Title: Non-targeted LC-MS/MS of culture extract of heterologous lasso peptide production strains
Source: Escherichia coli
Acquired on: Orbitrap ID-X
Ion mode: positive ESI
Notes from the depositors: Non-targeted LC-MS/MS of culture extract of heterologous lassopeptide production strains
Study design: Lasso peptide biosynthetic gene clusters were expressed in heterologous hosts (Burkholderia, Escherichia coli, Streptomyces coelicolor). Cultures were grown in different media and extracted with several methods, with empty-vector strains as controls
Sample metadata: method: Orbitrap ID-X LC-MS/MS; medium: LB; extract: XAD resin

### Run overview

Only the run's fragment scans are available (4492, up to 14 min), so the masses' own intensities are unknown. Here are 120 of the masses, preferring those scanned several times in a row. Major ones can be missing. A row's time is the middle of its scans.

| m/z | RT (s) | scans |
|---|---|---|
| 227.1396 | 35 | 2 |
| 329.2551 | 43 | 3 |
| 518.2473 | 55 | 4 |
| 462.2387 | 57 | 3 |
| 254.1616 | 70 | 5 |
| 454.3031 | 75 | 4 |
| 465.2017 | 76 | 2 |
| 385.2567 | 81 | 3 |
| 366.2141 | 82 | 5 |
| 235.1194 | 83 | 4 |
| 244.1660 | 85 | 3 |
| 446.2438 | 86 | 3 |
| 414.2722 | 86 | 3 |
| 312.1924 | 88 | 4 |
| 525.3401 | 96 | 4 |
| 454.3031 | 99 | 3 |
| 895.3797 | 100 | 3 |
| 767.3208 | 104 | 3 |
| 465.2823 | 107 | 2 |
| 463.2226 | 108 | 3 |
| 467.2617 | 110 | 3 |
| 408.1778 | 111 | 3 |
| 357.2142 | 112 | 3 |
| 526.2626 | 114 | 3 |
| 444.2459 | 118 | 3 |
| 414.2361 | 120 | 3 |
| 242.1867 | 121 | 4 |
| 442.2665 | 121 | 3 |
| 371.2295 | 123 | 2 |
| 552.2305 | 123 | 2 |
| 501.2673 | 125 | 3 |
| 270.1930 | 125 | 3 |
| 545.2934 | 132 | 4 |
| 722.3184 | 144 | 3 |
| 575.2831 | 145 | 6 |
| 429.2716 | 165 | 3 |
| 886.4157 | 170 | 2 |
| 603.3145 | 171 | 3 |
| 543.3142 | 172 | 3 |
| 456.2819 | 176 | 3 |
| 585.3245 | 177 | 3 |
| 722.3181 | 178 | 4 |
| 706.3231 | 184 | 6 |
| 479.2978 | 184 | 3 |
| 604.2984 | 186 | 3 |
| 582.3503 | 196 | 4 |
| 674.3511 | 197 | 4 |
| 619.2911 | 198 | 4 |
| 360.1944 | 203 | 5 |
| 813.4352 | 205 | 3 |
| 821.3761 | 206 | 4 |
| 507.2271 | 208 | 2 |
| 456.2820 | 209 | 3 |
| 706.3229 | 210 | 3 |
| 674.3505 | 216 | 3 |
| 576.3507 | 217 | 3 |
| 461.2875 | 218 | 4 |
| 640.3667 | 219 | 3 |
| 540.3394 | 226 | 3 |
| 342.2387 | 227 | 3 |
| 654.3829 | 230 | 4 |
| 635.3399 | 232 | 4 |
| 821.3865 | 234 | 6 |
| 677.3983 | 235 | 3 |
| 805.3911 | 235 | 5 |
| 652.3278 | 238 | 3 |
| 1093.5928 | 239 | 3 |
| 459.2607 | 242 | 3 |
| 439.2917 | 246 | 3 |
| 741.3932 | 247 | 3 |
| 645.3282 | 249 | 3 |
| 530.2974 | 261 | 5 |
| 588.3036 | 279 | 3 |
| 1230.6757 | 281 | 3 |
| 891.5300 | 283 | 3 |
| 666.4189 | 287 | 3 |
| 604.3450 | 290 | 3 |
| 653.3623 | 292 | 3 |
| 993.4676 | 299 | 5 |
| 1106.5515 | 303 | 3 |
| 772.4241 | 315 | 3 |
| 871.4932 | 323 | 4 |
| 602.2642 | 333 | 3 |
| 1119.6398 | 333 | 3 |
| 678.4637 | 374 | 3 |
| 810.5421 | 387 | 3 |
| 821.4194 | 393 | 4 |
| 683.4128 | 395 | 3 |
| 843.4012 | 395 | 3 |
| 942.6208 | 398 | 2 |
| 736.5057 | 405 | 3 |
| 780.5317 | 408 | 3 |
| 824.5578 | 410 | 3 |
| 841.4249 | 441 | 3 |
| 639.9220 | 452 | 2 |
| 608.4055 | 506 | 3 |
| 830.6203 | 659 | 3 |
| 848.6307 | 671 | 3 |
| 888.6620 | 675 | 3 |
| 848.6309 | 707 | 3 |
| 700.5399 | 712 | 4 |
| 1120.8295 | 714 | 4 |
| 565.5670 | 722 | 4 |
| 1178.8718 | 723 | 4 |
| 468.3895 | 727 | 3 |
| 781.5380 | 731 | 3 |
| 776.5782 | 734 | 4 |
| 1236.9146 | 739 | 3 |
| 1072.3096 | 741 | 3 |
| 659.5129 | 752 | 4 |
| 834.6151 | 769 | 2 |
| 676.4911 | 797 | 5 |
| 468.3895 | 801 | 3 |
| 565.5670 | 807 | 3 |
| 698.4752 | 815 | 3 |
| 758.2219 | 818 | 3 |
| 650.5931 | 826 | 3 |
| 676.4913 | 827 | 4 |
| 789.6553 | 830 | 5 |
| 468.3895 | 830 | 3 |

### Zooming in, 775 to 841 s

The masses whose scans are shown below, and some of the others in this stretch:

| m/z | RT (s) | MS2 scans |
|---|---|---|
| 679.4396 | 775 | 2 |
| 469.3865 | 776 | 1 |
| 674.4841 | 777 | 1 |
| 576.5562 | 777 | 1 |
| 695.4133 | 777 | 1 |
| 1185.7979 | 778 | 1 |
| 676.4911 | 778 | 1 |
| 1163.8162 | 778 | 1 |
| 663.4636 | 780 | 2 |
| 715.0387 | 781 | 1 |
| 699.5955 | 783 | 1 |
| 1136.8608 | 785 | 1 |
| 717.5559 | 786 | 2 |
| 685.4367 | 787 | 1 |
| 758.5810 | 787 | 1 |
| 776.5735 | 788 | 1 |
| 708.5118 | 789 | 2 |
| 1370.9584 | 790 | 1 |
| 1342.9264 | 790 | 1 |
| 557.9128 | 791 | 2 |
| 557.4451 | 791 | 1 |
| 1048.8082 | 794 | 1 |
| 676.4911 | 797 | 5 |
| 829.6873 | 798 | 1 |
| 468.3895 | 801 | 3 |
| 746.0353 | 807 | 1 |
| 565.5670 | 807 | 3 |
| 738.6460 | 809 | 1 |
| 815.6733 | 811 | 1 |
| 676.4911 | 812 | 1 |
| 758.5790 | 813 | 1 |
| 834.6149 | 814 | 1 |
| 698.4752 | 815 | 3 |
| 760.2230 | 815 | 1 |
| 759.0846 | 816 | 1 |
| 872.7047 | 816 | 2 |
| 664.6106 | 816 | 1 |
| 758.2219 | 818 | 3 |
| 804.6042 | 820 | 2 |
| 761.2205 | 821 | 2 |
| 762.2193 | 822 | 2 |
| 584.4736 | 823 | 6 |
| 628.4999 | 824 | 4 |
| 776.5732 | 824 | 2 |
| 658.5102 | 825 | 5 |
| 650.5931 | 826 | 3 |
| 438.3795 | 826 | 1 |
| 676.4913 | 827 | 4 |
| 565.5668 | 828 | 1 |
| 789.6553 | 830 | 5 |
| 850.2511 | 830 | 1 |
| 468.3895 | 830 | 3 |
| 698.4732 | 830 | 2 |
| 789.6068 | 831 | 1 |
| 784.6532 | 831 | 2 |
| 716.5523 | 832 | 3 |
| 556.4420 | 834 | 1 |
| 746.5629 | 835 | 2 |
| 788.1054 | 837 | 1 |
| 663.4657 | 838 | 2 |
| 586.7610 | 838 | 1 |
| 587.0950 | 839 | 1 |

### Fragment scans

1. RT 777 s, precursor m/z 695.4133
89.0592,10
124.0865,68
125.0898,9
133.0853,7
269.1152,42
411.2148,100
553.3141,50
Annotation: Likely formula C36H64O10 ([M+K]+, ion C36H64KO10+). This ion alone may not settle the call.
Annotated peaks:
  269.1152 C12H22KO4+
  411.2148 C20H36KO6+
  553.3141 C28H50KO8+

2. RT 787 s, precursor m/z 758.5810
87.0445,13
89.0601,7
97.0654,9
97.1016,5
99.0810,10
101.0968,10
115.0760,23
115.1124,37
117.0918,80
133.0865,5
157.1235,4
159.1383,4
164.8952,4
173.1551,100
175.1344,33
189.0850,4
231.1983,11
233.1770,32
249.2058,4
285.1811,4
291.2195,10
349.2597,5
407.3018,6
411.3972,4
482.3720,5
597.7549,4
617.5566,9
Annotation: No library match. No formula scored well. By mass alone: 133.0865 C6H13O3+, 115.1124 C7H15O+, 115.0760 C6H11O2+, 99.0810 C6H11O+, 97.0654 C6H9O+, 89.0601 C4H9O2+, 87.0445 C4H7O2+.

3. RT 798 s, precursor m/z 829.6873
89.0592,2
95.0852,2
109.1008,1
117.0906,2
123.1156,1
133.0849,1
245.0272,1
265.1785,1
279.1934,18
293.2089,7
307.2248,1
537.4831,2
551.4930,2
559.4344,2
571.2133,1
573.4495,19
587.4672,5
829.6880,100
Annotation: Ion formula probably C50H94NaO7+.
Annotated peaks:
  95.0852 C7H11+
  109.1008 C8H13+
  117.0906 C6H13O2+
  265.1785 C14H26NaO3+
  279.1934 C15H28NaO3+
  293.2089 C16H30NaO3+
  307.2248 C17H32NaO3+
  537.4831 C32H66NaO4+
  559.4344 C33H60NaO5+
  573.4495 C34H62NaO5+
  829.6880 C50H94NaO7+ precursor

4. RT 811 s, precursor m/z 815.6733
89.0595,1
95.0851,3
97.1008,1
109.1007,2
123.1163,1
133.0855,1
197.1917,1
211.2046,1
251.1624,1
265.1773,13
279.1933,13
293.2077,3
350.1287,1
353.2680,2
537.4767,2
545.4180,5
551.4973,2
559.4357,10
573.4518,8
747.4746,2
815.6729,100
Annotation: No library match. No formula scored well. By mass alone: 123.1163 C9H15+, 109.1007 C8H13+, 97.1008 C7H13+, 95.0851 C7H11+, 89.0595 C4H9O2+.

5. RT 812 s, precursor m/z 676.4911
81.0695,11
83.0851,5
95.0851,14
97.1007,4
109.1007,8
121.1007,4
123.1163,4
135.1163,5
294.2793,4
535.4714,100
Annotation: phosphatidylethanolamine; PE 31:1; C36H70NO8P; [M+H]+.
Annotated peaks:
  81.0695 C6H9+
  83.0851 C6H11+
  95.0851 C7H11+
  97.1007 C7H13+
  109.1007 C8H13+
  135.1163 C10H15+
  535.4714 C34H63O4+

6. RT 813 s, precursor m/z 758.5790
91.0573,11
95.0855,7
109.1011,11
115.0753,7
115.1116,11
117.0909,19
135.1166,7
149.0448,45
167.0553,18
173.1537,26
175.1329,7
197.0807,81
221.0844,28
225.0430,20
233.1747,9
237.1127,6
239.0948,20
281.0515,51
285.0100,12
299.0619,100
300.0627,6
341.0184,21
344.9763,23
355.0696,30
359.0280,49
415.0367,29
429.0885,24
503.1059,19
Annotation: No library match. No formula scored well. By mass alone: 173.1537 C10H21O2+, 135.1166 C10H15+, 117.0909 C6H13O2+, 115.1116 C7H15O+, 115.0753 C6H11O2+, 109.1011 C8H13+, 95.0855 C7H11+.

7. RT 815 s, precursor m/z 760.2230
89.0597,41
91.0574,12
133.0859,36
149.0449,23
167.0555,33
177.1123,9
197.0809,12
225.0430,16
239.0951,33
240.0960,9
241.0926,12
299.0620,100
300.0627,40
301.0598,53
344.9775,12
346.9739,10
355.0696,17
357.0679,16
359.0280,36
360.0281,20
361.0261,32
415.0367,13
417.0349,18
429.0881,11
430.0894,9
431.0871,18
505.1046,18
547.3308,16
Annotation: Likely siloxane background ion.

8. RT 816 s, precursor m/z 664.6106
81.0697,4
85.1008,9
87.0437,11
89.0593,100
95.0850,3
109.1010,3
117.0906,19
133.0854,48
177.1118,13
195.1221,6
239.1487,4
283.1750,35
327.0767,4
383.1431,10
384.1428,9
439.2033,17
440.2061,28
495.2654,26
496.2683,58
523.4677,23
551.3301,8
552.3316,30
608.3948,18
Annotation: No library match. No formula scored well. By mass alone: 89.0593 C4H9O2+, 87.0437 C4H7O2+, 85.1008 C6H13+.

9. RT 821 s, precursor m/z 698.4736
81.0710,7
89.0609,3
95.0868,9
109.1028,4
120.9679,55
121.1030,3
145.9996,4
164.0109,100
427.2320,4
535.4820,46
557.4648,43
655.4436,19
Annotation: Comes out with scan 5, and together they fit one molecule, C36H70NO8P, as [M+H]+ there and [M+Na]+ here. Probably PE 31:1, C36H70NO8P, as [M+Na]+.
Annotated peaks:
  120.9679 C2H2O4P+

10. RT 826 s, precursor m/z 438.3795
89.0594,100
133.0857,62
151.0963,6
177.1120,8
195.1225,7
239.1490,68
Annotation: Likely formula C23H48O6 ([M+NH4]+, ion C23H52NO6+). Likely class: Organooxygen compounds.
Chance of each structure for C23H48O6 [M+NH4]+:
  2-[2-[2-[2-(2-tridecoxyethoxy)ethoxy]ethoxy]ethoxy]ethanol, CCCCCCCCCCCCCOCCOCCOCCOCCOCCO (20%)
  CCCCCCCCCCCC(C)OCCOCCOCCOCCOCCO (in silico) (11%)
  not listed (69%)
Annotated peaks:
  151.0963 C6H15O4+
  195.1225 C8H19O5+
  239.1490 C10H23O6+

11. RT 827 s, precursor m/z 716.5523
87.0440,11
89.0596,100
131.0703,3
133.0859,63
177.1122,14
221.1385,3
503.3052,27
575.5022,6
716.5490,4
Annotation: Likely formula C36H74O12 ([M+NH4]+, ion C36H78NO12+). Likely class: Organooxygen compounds.
Chance of each structure for C36H74O12 [M+NH4]+:
  CCCCCCCCCCCCCCOCCOCCOCCOCCOCCOCCOCCOCCOCCOCCOCCO (46%)
  not listed (54%)
Annotated peaks:
  87.0440 C4H7O2+
  89.0596 C4H9O2+
  133.0859 C6H13O3+
  177.1122 C8H17O4+
  503.3052 C22H47O12+
  716.5490 C36H78NO12+ precursor

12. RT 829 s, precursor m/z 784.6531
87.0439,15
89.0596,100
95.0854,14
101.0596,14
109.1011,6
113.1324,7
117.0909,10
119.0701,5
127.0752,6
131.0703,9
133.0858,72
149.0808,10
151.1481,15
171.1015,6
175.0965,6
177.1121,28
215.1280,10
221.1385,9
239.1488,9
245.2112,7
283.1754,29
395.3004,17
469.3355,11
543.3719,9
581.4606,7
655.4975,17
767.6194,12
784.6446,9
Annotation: Likely formula C42H86O11 ([M+NH4]+, ion C42H90NO11+).
Annotated peaks:
  87.0439 C4H7O2+
  95.0854 C7H11+
  101.0596 C5H9O2+
  109.1011 C8H13+
  113.1324 C8H17+
  117.0909 C6H13O2+
  119.0701 C5H11O3+
  127.0752 C7H11O2+
  131.0703 C6H11O3+
  149.0808 C6H13O4+
  151.1481 C11H19+
  171.1015 C9H15O3+
  175.0965 C8H15O4+
  215.1280 C11H19O4+
  239.1488 C10H23O6+
  245.2112 C14H29O3+
  283.1754 C12H27O7+
  395.3004 C20H43O7+
  469.3355 C23H49O9+
  543.3719 C26H55O11+
  581.4606 C31H65O9+
  655.4975 C34H71O11+
  784.6446 C42H90NO11+ precursor

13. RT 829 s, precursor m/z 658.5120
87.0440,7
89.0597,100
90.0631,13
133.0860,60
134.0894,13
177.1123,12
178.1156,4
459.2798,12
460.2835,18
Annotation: Likely formula C33H68O11 ([M+NH4]+, ion C33H72NO11+). Likely class: Organooxygen compounds.
Chance of each structure for C33H68O11 [M+NH4]+:
  CCCCCCCCCCCC(C)OCCOCCOCCOCCOCCOCCOCCOCCOCCOCCO (21%)
  C13-Alcohol-10-ethoxylate, CCCCCCCCCCCCCOCCOCCOCCOCCOCCOCCOCCOCCOCCOCCO (17%)
  not listed (62%)
Annotated peaks:
  87.0440 C4H7O2+
  89.0597 C4H9O2+
  133.0860 C6H13O3+
  177.1123 C8H17O4+
  459.2798 C20H43O11+

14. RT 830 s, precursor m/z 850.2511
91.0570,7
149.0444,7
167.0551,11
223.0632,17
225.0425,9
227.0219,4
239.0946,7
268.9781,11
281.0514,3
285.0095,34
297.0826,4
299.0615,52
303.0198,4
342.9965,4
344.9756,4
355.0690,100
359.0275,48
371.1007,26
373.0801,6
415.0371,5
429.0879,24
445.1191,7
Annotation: Likely siloxane background ion.

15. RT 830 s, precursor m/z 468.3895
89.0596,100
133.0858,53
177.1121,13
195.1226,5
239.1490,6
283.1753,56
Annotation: Likely formula C24H50O7 ([M+NH4]+, ion C24H54NO7+). Likely class: Organooxygen compounds.
Chance of each structure for C24H50O7 [M+NH4]+:
  Hexaethylene glycol monododecyl ether, CCCCCCCCCCCCOCCOCCOCCOCCOCCOCCO (38%)
  CCCCCCCCCCC(C)OCCOCCOCCOCCOCCOCCO (in silico) (5%)
  not listed (57%)
Annotated peaks:
  195.1226 C8H19O5+
  239.1490 C10H23O6+
  283.1753 C12H27O7+

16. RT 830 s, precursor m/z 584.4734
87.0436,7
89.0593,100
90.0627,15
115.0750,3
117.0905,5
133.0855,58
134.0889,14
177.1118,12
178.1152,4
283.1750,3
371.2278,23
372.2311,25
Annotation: [M+NH4]+ of C30H62O9; a weak lead is CCCCCCCCCCCCCCOCCOCCOCCOCCOCCOCCOCCOCCO or something close to it. Likely class: Organooxygen compounds.
Annotated peaks:
  87.0436 C4H7O2+
  89.0593 C4H9O2+
  117.0905 C6H13O2+
  133.0855 C6H13O3+
  177.1118 C8H17O4+
  371.2278 C16H35O9+

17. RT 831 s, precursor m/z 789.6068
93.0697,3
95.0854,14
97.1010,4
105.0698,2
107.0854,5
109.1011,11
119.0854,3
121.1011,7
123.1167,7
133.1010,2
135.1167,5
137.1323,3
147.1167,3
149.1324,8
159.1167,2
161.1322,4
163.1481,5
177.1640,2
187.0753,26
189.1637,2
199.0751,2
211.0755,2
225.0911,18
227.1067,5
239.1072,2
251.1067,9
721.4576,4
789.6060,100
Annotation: Elutes with scan 12, and together they fit one molecule, C42H86O11, as [M+NH4]+ there and [M+Na]+ here. The ion is then C42H86NaO11+.
Annotated peaks:
  93.0697 C7H9+
  95.0854 C7H11+
  97.1010 C7H13+
  105.0698 C8H9+
  107.0854 C8H11+
  109.1011 C8H13+
  119.0854 C9H11+
  121.1011 C9H13+
  123.1167 C9H15+
  133.1010 C10H13+
  135.1167 C10H15+
  137.1323 C10H17+
  147.1167 C11H15+
  149.1324 C11H17+
  159.1167 C12H15+
  161.1322 C12H17+
  163.1481 C12H19+
  177.1640 C13H21+
  187.0753 C12H11O2+
  189.1637 C14H21+
  199.0751 C13H11O2+
  211.0755 C14H11O2+
  225.0911 C15H13O2+
  227.1067 C15H15O2+
  239.1072 C16H15O2+
  789.6060 C42H86NaO11+ precursor

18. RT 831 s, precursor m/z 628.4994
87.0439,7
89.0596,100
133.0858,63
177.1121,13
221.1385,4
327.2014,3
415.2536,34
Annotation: [M+NH4]+ of C32H66O10; a weak lead is CCCCCCCCCCCCCCOCCOCCOCCOCCOCCOCCOCCOCCOCCO or something close to it. Likely class: Organooxygen compounds.
Annotated peaks:
  87.0439 C4H7O2+
  89.0596 C4H9O2+
  133.0858 C6H13O3+
  177.1121 C8H17O4+
  415.2536 C18H39O10+

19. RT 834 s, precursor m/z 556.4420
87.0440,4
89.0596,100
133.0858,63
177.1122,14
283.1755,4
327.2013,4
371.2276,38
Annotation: [M+NH4]+ of C28H58O9; probably Octaethylene glycol monododecyl ether, CCCCCCCCCCCCOCCOCCOCCOCCOCCOCCOCCOCCO or a near isomer. Likely class: Organooxygen compounds.
Annotated peaks:
  87.0440 C4H7O2+
  89.0596 C4H9O2+
  133.0858 C6H13O3+
  177.1122 C8H17O4+
  283.1755 C12H27O7+
  371.2276 C16H35O9+

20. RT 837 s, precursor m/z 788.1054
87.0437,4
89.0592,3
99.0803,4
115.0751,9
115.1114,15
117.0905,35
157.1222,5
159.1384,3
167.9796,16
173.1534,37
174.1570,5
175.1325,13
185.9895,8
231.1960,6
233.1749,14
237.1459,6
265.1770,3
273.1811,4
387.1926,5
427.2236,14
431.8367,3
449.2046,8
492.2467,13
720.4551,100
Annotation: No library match. No formula scored well. By mass alone: 173.1534 C10H21O2+, 115.0751 C6H11O2+.

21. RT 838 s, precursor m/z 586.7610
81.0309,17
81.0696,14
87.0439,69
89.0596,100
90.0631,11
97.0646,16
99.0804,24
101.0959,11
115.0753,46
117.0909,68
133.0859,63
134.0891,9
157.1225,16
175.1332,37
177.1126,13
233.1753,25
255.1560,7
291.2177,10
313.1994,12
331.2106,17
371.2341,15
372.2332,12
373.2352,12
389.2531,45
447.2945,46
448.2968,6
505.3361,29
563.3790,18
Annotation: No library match. No formula scored well. By mass alone: 157.1225 C9H17O2+, 133.0859 C6H13O3+, 117.0909 C6H13O2+, 115.0753 C6H11O2+, 101.0959 C6H13O+, 99.0804 C6H11O+, 97.0646 C6H9O+, 89.0596 C4H9O2+, 87.0439 C4H7O2+, 81.0696 C6H9+.

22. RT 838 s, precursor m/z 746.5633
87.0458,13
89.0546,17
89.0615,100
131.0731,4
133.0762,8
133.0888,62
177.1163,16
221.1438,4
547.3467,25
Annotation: Ion formula probably C37H80NO13+.

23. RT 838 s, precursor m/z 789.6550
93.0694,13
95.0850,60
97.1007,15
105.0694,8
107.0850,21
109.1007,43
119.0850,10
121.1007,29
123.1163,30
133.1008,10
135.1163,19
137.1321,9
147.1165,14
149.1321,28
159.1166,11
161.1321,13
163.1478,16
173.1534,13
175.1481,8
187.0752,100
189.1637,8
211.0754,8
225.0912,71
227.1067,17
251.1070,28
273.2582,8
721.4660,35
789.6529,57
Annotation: [M+H]+ of C56H84O2; a weak lead is CC(C)=CCCC(C)=CCCC(C)=CCCC(C)=CCCC(C)=CCCC(C)=CCCC(C)CCCC(C)CCCC(C)=CCC1=C(C)C(=O)c2ccccc2C1=O or something close to it. Likely class: Prenol lipids.
Annotated peaks:
  93.0694 C7H9+
  95.0850 C7H11+
  97.1007 C7H13+
  105.0694 C8H9+
  107.0850 C8H11+
  109.1007 C8H13+
  119.0850 C9H11+
  121.1007 C9H13+
  123.1163 C9H15+
  133.1008 C10H13+
  135.1163 C10H15+
  137.1321 C10H17+
  147.1165 C11H15+
  149.1321 C11H17+
  159.1166 C12H15+
  161.1321 C12H17+
  163.1478 C12H19+
  173.1534 C10H21O2+
  175.1481 C13H19+
  187.0752 C12H11O2+
  189.1637 C14H21+
  211.0754 C14H11O2+
  225.0912 C15H13O2+
  227.1067 C15H15O2+
  251.1070 C17H15O2+
  273.2582 C20H33+
  789.6529 C56H85O2+ precursor

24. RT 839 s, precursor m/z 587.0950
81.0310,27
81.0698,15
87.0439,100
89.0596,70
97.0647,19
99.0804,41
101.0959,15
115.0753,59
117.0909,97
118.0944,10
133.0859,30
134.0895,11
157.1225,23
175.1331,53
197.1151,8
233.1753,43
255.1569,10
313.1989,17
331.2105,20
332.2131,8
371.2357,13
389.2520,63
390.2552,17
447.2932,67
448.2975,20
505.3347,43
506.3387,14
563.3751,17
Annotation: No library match. No formula scored well. By mass alone: 157.1225 C9H17O2+, 133.0859 C6H13O3+, 117.0909 C6H13O2+, 115.0753 C6H11O2+, 101.0959 C6H13O+, 99.0804 C6H11O+, 97.0647 C6H9O+, 89.0596 C4H9O2+, 87.0439 C4H7O2+, 81.0698 C6H9+.

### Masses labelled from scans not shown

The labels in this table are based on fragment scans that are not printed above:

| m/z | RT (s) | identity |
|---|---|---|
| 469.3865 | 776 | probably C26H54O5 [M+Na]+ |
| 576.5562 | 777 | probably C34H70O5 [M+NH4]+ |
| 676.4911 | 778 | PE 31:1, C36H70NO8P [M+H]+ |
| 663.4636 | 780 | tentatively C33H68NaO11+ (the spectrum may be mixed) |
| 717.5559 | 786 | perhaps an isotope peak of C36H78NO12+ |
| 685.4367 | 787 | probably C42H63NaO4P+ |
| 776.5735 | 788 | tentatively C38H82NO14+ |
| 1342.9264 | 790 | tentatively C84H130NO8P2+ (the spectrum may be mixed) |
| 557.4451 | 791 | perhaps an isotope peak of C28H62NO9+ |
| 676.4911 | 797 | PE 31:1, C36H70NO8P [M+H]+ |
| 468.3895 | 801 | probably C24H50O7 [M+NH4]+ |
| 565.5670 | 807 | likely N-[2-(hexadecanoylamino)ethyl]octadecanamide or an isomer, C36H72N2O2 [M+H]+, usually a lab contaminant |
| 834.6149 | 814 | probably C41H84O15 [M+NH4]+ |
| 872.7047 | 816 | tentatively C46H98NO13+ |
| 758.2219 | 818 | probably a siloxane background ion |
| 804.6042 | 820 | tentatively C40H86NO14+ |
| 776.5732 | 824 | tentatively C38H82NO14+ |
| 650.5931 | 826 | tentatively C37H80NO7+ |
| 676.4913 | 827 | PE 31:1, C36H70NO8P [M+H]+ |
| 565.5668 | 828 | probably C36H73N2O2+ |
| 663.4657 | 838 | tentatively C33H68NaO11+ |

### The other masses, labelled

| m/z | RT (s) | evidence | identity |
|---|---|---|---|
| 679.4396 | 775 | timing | probably [M+Na]+ of the molecule that gives 695.4133 (C36H64O10) |
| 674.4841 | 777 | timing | probably [M+NH4]+ of the molecule that gives 695.4133 (C36H64O10) |
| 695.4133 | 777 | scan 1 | probably C36H64O10 [M+K]+ |
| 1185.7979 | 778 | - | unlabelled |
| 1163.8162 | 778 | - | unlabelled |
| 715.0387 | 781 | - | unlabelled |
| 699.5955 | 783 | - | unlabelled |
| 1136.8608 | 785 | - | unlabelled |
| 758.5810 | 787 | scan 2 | unlabelled |
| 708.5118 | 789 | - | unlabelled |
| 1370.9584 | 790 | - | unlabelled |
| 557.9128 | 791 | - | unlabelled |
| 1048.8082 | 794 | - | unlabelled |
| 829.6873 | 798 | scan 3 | tentatively C50H94NaO7+ |
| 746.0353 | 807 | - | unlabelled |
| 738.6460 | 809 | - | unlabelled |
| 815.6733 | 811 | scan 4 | unlabelled |
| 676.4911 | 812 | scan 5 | PE 31:1, C36H70NO8P [M+H]+ |
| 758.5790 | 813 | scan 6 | unlabelled |
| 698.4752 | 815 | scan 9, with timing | probably [M+Na]+ of the molecule that gives 676.4911 (PE 31:1) |
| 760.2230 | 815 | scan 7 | probably a siloxane background ion |
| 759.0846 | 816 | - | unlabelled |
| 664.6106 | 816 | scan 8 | unlabelled |
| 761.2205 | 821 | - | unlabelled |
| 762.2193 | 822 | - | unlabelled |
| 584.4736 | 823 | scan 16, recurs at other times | tentatively CCCCCCCCCCCCCCOCCOCCOCCOCCOCCOCCOCCOCCO or an isomer, C30H62O9 [M+NH4]+, usually a lab contaminant (perhaps background, or a peak's tail) |
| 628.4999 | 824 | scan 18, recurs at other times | tentatively CCCCCCCCCCCCCCOCCOCCOCCOCCOCCOCCOCCOCCOCCO or an isomer, C32H66O10 [M+NH4]+, usually a lab contaminant (perhaps background, or a peak's tail) |
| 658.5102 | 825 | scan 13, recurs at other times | probably C33H68O11 [M+NH4]+ (perhaps background, or a peak's tail) |
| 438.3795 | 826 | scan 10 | probably C23H48O6 [M+NH4]+ |
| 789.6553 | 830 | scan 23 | tentatively CC(C)=CCCC(C)=CCCC(C)=CCCC(C)=CCCC(C)=CCCC(C)=CCCC(C)CCCC(C)CCCC(C)=CCC1=C(C)C(=O)c2ccccc2C1=O or an isomer, C56H84O2 [M+H]+ |
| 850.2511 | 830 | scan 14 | probably a siloxane background ion |
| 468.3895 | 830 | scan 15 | probably C24H50O7 [M+NH4]+ |
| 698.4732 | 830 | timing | probably [M+Na]+ of the molecule that gives 676.4913 (PE 31:1) |
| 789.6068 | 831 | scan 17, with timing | probably [M+Na]+ of the molecule that gives 784.6532 (C42H86O11) |
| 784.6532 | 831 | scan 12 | probably C42H86O11 [M+NH4]+ |
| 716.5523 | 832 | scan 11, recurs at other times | probably C36H74O12 [M+NH4]+ (perhaps background, or a peak's tail) |
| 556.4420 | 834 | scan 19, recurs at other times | likely Octaethylene glycol monododecyl ether or an isomer, C28H58O9 [M+NH4]+, usually a lab contaminant (perhaps background, or a peak's tail) |
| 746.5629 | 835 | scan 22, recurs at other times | tentatively C37H80NO13+ (perhaps background, or a peak's tail) |
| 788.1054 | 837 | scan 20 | unlabelled |
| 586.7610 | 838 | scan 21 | unlabelled |
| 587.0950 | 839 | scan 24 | unlabelled |

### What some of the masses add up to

- At 777 s, 3 masses probably come from one molecule, C36H64O10: 695.4133 [M+K]+, 679.4396 [M+Na]+ and 674.4841 [M+NH4]+.
- At 812 s, 2 masses probably come from one molecule, PE 31:1 (C36H70NO8P): 676.4911 [M+H]+ and 698.4752 [M+Na]+.
- At 827 s, 2 masses probably come from one molecule, PE 31:1 (C36H70NO8P): 676.4913 [M+H]+ and 698.4732 [M+Na]+.
- At 831 s, 2 masses probably come from one molecule, C42H86O11: 784.6532 [M+NH4]+ and 789.6068 [M+Na]+.